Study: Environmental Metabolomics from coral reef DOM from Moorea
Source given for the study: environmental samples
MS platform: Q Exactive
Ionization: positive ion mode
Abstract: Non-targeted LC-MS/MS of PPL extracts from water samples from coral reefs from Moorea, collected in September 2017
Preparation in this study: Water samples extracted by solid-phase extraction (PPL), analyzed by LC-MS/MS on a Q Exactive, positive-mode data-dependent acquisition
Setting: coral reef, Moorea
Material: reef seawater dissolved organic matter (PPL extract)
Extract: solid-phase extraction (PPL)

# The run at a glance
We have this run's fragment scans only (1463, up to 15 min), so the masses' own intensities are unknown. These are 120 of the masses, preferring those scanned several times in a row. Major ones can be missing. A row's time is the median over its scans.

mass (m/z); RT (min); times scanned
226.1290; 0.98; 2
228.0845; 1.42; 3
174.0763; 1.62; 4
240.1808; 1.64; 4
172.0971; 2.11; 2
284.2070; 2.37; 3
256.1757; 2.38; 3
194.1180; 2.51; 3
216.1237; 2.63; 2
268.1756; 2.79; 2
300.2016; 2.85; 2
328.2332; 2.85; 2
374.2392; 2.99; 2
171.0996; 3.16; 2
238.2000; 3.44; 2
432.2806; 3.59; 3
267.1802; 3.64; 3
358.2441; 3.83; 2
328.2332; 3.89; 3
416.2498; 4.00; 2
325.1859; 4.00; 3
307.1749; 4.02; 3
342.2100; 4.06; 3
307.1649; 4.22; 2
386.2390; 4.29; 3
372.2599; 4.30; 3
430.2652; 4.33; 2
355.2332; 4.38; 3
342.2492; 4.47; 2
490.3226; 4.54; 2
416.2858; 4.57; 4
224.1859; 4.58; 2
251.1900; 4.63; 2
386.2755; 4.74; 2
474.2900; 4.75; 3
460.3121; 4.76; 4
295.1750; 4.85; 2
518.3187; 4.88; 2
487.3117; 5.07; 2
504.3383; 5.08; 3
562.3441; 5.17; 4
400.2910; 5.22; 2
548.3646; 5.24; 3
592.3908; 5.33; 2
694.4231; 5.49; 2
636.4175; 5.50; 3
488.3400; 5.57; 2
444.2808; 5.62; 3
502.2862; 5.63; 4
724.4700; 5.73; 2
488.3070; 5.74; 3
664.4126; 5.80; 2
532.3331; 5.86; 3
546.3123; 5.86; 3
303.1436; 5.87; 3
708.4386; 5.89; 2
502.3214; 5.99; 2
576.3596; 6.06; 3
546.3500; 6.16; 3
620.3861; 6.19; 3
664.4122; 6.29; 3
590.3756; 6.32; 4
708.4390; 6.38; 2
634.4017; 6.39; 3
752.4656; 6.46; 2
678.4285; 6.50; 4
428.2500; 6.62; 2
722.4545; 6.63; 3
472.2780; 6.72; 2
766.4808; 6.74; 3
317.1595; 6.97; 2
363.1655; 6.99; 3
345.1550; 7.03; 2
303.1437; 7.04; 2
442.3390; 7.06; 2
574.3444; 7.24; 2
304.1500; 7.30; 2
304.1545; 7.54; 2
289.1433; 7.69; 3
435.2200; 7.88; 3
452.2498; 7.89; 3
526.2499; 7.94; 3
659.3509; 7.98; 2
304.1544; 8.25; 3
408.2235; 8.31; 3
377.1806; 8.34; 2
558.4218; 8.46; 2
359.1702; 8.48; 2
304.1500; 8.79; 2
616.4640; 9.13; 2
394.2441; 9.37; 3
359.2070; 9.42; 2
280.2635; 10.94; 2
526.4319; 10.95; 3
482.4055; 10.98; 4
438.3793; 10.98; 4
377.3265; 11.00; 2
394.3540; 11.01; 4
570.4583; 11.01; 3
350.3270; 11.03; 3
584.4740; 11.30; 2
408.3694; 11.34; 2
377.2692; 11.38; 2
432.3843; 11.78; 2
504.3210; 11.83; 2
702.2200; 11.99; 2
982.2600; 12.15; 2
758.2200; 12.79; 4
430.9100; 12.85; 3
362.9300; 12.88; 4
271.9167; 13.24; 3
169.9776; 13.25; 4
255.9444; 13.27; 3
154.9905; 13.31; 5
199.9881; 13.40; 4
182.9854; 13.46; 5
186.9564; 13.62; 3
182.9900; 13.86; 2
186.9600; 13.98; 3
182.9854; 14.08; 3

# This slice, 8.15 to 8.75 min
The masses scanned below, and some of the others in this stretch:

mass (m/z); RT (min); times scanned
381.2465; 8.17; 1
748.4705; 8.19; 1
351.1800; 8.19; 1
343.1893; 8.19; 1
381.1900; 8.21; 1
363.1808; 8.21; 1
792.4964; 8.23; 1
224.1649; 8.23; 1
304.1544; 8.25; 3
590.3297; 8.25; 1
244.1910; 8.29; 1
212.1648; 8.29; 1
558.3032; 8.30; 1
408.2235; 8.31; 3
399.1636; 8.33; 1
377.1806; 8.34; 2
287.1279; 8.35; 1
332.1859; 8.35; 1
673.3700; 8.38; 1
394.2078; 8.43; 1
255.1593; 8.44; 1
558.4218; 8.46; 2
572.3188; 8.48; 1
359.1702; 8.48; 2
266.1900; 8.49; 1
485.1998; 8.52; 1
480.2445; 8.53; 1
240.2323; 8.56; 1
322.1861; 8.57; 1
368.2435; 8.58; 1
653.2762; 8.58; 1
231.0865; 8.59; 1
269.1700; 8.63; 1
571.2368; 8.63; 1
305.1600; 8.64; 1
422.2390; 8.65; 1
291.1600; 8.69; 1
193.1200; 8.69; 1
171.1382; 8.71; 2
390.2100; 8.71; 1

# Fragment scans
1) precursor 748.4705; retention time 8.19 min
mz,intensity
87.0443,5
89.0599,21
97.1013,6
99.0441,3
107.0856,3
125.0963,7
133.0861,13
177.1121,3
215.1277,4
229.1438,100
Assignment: C34H70NO16+; most likely C34H66O16 as [M+NH4]+. No structure assigned.
Ranked candidates for C34H66O16 [M+NH4]+: COC(=O)CCCCCCCC(=O)OCCOCCOCCOCCOCCOCCOCCOCCOCCOCCOCCOCCO (in silico): 0.09; O=C(O)CCCCCCCCC(=O)OCCOCCOCCOCCOCCOCCOCCOCCOCCOCCOCCOCCO (in silico): 0.03; other: 0.88

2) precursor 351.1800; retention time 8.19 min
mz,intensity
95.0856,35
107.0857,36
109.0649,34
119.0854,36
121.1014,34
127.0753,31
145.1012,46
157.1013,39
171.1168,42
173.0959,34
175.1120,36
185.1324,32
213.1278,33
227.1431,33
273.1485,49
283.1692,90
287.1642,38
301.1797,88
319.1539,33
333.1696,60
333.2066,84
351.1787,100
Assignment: C19H27O6+; most likely C19H26O6 as [M+H]+. No structure assigned.

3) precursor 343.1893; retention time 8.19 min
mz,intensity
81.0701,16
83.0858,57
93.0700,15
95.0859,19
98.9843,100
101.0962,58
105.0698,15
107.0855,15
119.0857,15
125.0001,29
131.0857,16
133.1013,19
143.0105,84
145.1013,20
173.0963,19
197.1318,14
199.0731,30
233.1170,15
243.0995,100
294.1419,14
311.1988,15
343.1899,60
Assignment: C14H32O7P+; most likely C14H31O7P as [M+H]+. No structure assigned. A better scan would help confirm this.
Ranked candidates for C14H31O7P [M+H]+: bis(2-butoxyethyl) 2-hydroxyethyl phosphate, CCCCOCCOP(=O)(OCCO)OCCOCCCC: 0.19; other: 0.81

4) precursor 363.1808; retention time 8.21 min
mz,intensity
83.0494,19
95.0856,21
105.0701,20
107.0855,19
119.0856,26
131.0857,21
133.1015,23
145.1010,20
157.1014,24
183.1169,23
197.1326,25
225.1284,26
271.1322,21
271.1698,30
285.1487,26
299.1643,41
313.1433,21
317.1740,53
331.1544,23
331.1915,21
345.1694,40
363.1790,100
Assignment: C20H27O6+; most likely C20H26O6 as [M+H]+. No structure assigned.

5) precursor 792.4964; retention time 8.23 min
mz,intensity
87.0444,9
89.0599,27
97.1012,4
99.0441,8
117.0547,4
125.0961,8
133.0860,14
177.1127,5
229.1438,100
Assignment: C36H74NO17+; most likely C36H70O17 as [M+NH4]+. No structure assigned.
Ranked candidates for C36H70O17 [M+NH4]+: COC(=O)CCCCCCCC(=O)OCCOCCOCCOCCOCCOCCOCCOCCOCCOCCOCCOCCOCCO (in silico): 0.13; O=C(O)CCCCCCCCC(=O)OCCOCCOCCOCCOCCOCCOCCOCCOCCOCCOCCOCCOCCO (in silico): 0.03; other: 0.84

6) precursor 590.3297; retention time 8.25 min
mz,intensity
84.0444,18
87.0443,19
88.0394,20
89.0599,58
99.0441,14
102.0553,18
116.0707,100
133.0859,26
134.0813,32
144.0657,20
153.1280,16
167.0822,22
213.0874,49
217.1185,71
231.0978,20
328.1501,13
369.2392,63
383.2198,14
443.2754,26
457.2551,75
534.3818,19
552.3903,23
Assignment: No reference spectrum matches. Tentative formulas, best first: C27H48N3O11+ 0.08. Fragments with one fitting formula: 167.0822 C8H11N2O2+, 144.0657 C6H10NO3+, 134.0813 C5H12NO3+, 116.0707 C5H10NO2+, 89.0599 C4H9O2+.

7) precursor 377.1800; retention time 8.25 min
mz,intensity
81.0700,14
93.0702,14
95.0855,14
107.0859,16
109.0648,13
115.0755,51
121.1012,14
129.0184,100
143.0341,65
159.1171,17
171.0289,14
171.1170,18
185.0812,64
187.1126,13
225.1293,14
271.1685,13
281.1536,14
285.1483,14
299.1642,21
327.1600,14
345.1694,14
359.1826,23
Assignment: Tentatively CCCCOC(=O)CC(O)(CC(=O)OCCCC)C(=O)OCC(=O)OC or a related isomer (C17H28O9, [M+H]+). Likely class: Carboxylic acids and derivatives.

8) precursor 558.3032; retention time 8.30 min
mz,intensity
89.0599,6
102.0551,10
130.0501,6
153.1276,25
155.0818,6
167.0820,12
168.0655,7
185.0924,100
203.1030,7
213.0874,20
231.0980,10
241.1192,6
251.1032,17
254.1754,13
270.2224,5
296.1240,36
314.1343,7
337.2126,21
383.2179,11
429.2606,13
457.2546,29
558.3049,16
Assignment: Tentative composition C26H44N3O10+.

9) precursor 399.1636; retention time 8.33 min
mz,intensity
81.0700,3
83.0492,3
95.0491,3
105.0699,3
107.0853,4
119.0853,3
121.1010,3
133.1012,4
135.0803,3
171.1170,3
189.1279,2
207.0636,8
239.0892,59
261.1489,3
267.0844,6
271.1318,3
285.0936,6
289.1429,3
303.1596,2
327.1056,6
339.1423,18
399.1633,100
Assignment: Comes out with scan 7, and together they fit one molecule, C17H28O9, as [M+H]+ there and [M+Na]+ here. That would make the ion C17H28NaO9+.

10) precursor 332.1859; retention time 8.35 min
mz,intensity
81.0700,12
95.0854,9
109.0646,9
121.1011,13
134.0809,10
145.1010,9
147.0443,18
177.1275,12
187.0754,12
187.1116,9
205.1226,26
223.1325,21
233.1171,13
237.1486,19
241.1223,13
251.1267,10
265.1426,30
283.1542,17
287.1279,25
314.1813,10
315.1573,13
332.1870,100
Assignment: Tentative composition C19H26NO4+.

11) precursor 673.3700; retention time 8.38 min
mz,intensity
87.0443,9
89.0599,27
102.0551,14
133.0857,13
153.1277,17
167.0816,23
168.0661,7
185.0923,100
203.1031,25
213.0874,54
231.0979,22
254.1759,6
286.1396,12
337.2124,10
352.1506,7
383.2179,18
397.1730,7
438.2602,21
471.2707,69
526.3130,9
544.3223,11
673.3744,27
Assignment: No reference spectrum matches. No confident formula. Fragments with one fitting formula: 167.0816 C8H11N2O2+, 153.1277 C10H17O+, 102.0551 C4H8NO2+, 89.0599 C4H9O2+, 87.0443 C4H7O2+.

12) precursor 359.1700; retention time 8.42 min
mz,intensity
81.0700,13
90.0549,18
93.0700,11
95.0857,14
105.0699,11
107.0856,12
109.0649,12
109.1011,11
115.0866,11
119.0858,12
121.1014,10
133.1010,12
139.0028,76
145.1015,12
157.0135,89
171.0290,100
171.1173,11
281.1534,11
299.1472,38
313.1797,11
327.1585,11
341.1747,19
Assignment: C17H27O8+; most likely C17H26O8 as [M+H]+. No structure assigned.

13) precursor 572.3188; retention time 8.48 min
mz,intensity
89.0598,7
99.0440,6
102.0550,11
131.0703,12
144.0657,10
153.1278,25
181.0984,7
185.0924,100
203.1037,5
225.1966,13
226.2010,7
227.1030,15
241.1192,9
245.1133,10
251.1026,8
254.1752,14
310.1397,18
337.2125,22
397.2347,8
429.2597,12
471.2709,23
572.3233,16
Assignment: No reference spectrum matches. Tentative formulas, best first: C27H46N3O10+ 0.64. The first would be C27H45N3O10 as [M+H]+. Fragments with one fitting formula: 153.1278 C10H17O+, 144.0657 C6H10NO3+, 131.0703 C6H11O3+, 102.0550 C4H8NO2+, 89.0598 C4H9O2+.

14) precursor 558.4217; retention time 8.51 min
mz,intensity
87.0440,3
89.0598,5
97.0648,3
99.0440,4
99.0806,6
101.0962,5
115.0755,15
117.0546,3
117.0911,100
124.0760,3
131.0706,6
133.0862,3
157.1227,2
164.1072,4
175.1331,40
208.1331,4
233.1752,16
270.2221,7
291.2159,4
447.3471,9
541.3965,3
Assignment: [M+NH4]+ of C27H56O10; best candidate, uncertain: PPG (9), CC(O)COC(C)COC(C)COC(C)COC(C)COC(C)COC(C)COC(C)COC(C)CO. Likely class: Organooxygen compounds.
Ranked candidates for C27H56O10 [M+NH4]+: PPG (9), CC(O)COC(C)COC(C)COC(C)COC(C)COC(C)COC(C)COC(C)COC(C)CO: 0.66; other: 0.34

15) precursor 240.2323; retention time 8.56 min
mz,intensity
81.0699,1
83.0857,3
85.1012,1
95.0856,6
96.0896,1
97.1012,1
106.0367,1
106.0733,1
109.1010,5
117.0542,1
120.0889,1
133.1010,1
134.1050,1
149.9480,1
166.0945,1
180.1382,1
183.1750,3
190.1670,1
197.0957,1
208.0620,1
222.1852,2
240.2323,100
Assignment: Tentative composition C15H30NO+.

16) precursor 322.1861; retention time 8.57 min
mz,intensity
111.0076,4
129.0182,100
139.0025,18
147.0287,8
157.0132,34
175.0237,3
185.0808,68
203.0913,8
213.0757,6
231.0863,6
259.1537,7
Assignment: Tentatively 1,3-Dibutyl citrate, CCCCOC(=O)CC(O)(CC(=O)OCCCC)C(=O)O or a related isomer (C14H24O7, [M+NH4]+). Likely class: Carboxylic acids and derivatives.
Ranked candidates for C14H24O7 [M+NH4]+: 1,3-Dibutyl citrate, CCCCOC(=O)CC(O)(CC(=O)OCCCC)C(=O)O: 0.28; 5-butoxy-3-butoxycarbonyl-3-hydroxy-5-oxopentanoic acid, CCCCOC(=O)CC(O)(CC(=O)O)C(=O)OCCCC: 0.09; other: 0.63

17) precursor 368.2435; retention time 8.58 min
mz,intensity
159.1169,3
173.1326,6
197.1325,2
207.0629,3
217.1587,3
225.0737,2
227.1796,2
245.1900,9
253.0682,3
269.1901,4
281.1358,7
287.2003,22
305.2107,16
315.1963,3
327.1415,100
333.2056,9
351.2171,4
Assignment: C20H34NO5+; most likely C20H30O5 as [M+NH4]+. No structure assigned. Much of the strong signal is not assigned to this ion.

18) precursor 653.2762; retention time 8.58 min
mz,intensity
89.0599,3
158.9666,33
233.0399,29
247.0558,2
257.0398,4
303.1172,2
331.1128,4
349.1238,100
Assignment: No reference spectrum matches. Tentative formulas, best first: C29H50O12PS+ 0.70. The first would be C29H49O12PS as [M+H]+.

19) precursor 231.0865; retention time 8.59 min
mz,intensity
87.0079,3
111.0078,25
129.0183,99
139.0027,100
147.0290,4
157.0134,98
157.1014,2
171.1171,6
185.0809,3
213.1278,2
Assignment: The ion is C10H15O6+. Likely class: Carboxylic acids and derivatives.

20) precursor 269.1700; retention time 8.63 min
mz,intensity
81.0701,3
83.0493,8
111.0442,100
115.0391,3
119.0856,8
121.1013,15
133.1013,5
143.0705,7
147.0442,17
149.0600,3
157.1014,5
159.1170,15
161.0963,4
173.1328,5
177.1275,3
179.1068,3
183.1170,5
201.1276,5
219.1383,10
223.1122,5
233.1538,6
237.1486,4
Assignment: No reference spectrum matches. No confident formula. Fragments with one fitting formula: 121.1013 C9H13+, 119.0856 C9H11+, 83.0493 C5H7O+.

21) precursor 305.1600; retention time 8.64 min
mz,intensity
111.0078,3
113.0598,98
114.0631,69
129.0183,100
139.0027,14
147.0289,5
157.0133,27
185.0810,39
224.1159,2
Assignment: Comes out with scan 16, and together they fit one molecule, C14H24O7, as [M+NH4]+ there and [M+H]+ here. That would make the ion C14H25O7+.
Ranked candidates for C14H24O7 [M+H]+: 5-butoxy-3-butoxycarbonyl-3-hydroxy-5-oxopentanoic acid, CCCCOC(=O)CC(O)(CC(=O)O)C(=O)OCCCC: 0.18; 1,3-Dibutyl citrate, CCCCOC(=O)CC(O)(CC(=O)OCCCC)C(=O)O: 0.10; CCCCOC(=O)CC(O)(CC(=O)OCC)C(=O)OCC: 0.08; other: 0.64

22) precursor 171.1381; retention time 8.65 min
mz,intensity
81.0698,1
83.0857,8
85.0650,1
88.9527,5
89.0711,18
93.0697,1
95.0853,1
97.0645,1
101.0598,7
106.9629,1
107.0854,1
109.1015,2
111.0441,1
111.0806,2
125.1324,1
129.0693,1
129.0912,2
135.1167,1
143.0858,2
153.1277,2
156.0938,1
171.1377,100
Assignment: C10H19O2+; most likely C10H18O2 as [M+H]+. No structure assigned.

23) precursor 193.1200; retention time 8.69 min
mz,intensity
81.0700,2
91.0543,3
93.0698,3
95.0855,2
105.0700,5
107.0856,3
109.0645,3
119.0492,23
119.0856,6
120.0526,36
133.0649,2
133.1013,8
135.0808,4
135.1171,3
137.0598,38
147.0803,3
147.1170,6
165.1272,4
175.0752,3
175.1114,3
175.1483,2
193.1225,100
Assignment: Appears at about the same time as scan 22, and the two masses fit one molecule, C10H18O2, as [M+H]+ there and [M+Na]+ here. Going by this scan only: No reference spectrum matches. No confident formula. Fragments with one fitting formula: 147.0803 C10H11O+, 135.0808 C9H11O+, 119.0856 C9H11+, 95.0855 C7H11+, 81.0700 C6H9+.

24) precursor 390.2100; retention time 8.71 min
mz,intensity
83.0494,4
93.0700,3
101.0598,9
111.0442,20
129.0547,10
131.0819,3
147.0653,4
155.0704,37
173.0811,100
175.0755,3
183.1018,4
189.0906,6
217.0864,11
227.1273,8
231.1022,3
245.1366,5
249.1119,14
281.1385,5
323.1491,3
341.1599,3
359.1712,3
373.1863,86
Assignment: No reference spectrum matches. No confident formula. Fragments with one fitting formula: 173.0811 C8H13O4+, 155.0704 C8H11O3+, 129.0547 C6H9O3+, 111.0442 C6H7O2+, 101.0598 C5H9O2+.

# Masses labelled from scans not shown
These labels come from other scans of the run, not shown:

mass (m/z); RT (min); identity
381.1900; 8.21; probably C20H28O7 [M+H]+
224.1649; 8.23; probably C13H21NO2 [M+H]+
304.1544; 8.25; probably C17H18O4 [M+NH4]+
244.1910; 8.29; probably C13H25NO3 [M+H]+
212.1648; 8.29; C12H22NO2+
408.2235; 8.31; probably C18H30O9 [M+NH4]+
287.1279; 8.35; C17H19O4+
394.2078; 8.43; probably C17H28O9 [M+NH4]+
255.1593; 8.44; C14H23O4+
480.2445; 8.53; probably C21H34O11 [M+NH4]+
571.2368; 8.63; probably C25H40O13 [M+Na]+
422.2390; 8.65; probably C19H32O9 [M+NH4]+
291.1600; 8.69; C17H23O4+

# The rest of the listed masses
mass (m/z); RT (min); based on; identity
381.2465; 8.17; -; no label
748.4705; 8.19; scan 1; probably C34H66O16 [M+NH4]+
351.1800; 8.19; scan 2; probably C19H26O6 [M+H]+
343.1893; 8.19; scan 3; probably C14H31O7P [M+H]+
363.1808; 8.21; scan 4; probably C20H26O6 [M+H]+
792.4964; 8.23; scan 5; probably C36H70O17 [M+NH4]+
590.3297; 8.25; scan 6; no label
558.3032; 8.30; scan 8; tentatively C26H44N3O10+
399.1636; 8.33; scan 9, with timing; probably [M+Na]+ of the molecule that gives 377.1806 (tentatively CCCCOC(=O)CC(O)(CC(=O)OCCCC)C(=O)OCC(=O)OC or an isomer)
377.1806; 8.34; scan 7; tentatively CCCCOC(=O)CC(O)(CC(=O)OCCCC)C(=O)OCC(=O)OC or an isomer, C17H28O9 [M+H]+
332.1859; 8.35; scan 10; tentatively C19H26NO4+
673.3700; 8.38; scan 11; no label
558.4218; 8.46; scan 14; tentatively PPG (9), C27H56O10 [M+NH4]+, usually a lab contaminant
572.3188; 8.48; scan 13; no label
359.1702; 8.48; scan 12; probably C17H26O8 [M+H]+
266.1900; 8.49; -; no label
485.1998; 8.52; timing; probably [M+Na]+ of the molecule that gives 480.2445 (C21H34O11)
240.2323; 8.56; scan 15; tentatively C15H30NO+
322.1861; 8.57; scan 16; tentatively 1,3-Dibutyl citrate or an isomer, C14H24O7 [M+NH4]+, usually a lab contaminant
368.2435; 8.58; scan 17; probably C20H30O5 [M+NH4]+ (the spectrum may be mixed)
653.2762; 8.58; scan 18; no label
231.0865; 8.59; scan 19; C10H15O6+
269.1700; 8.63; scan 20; no label
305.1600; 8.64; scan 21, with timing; probably [M+H]+ of the molecule that gives 322.1861 (tentatively 1,3-Dibutyl citrate or an isomer), usually a lab contaminant
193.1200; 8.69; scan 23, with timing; probably [M+Na]+ of the molecule that gives 171.1382 (C10H18O2)
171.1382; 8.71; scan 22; probably C10H18O2 [M+H]+
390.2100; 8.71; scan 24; no label

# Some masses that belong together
- At 8.34 min, 2 masses probably come from one molecule, tentatively CCCCOC(=O)CC(O)(CC(=O)OCCCC)C(=O)OCC(=O)OC or an isomer (C17H28O9): 377.1806 [M+H]+ and 399.1636 [M+Na]+.
- At 8.53 min, 2 masses probably come from one molecule, C21H34O11: 480.2445 [M+NH4]+ and 485.1998 [M+Na]+.
- At 8.57 min, 2 masses probably come from one molecule, tentatively 1,3-Dibutyl citrate or an isomer (C14H24O7), usually a lab contaminant: 322.1861 [M+NH4]+ and 305.1600 [M+H]+.
- At 8.71 min, 2 masses probably come from one molecule, C10H18O2: 171.1382 [M+H]+ and 193.1200 [M+Na]+.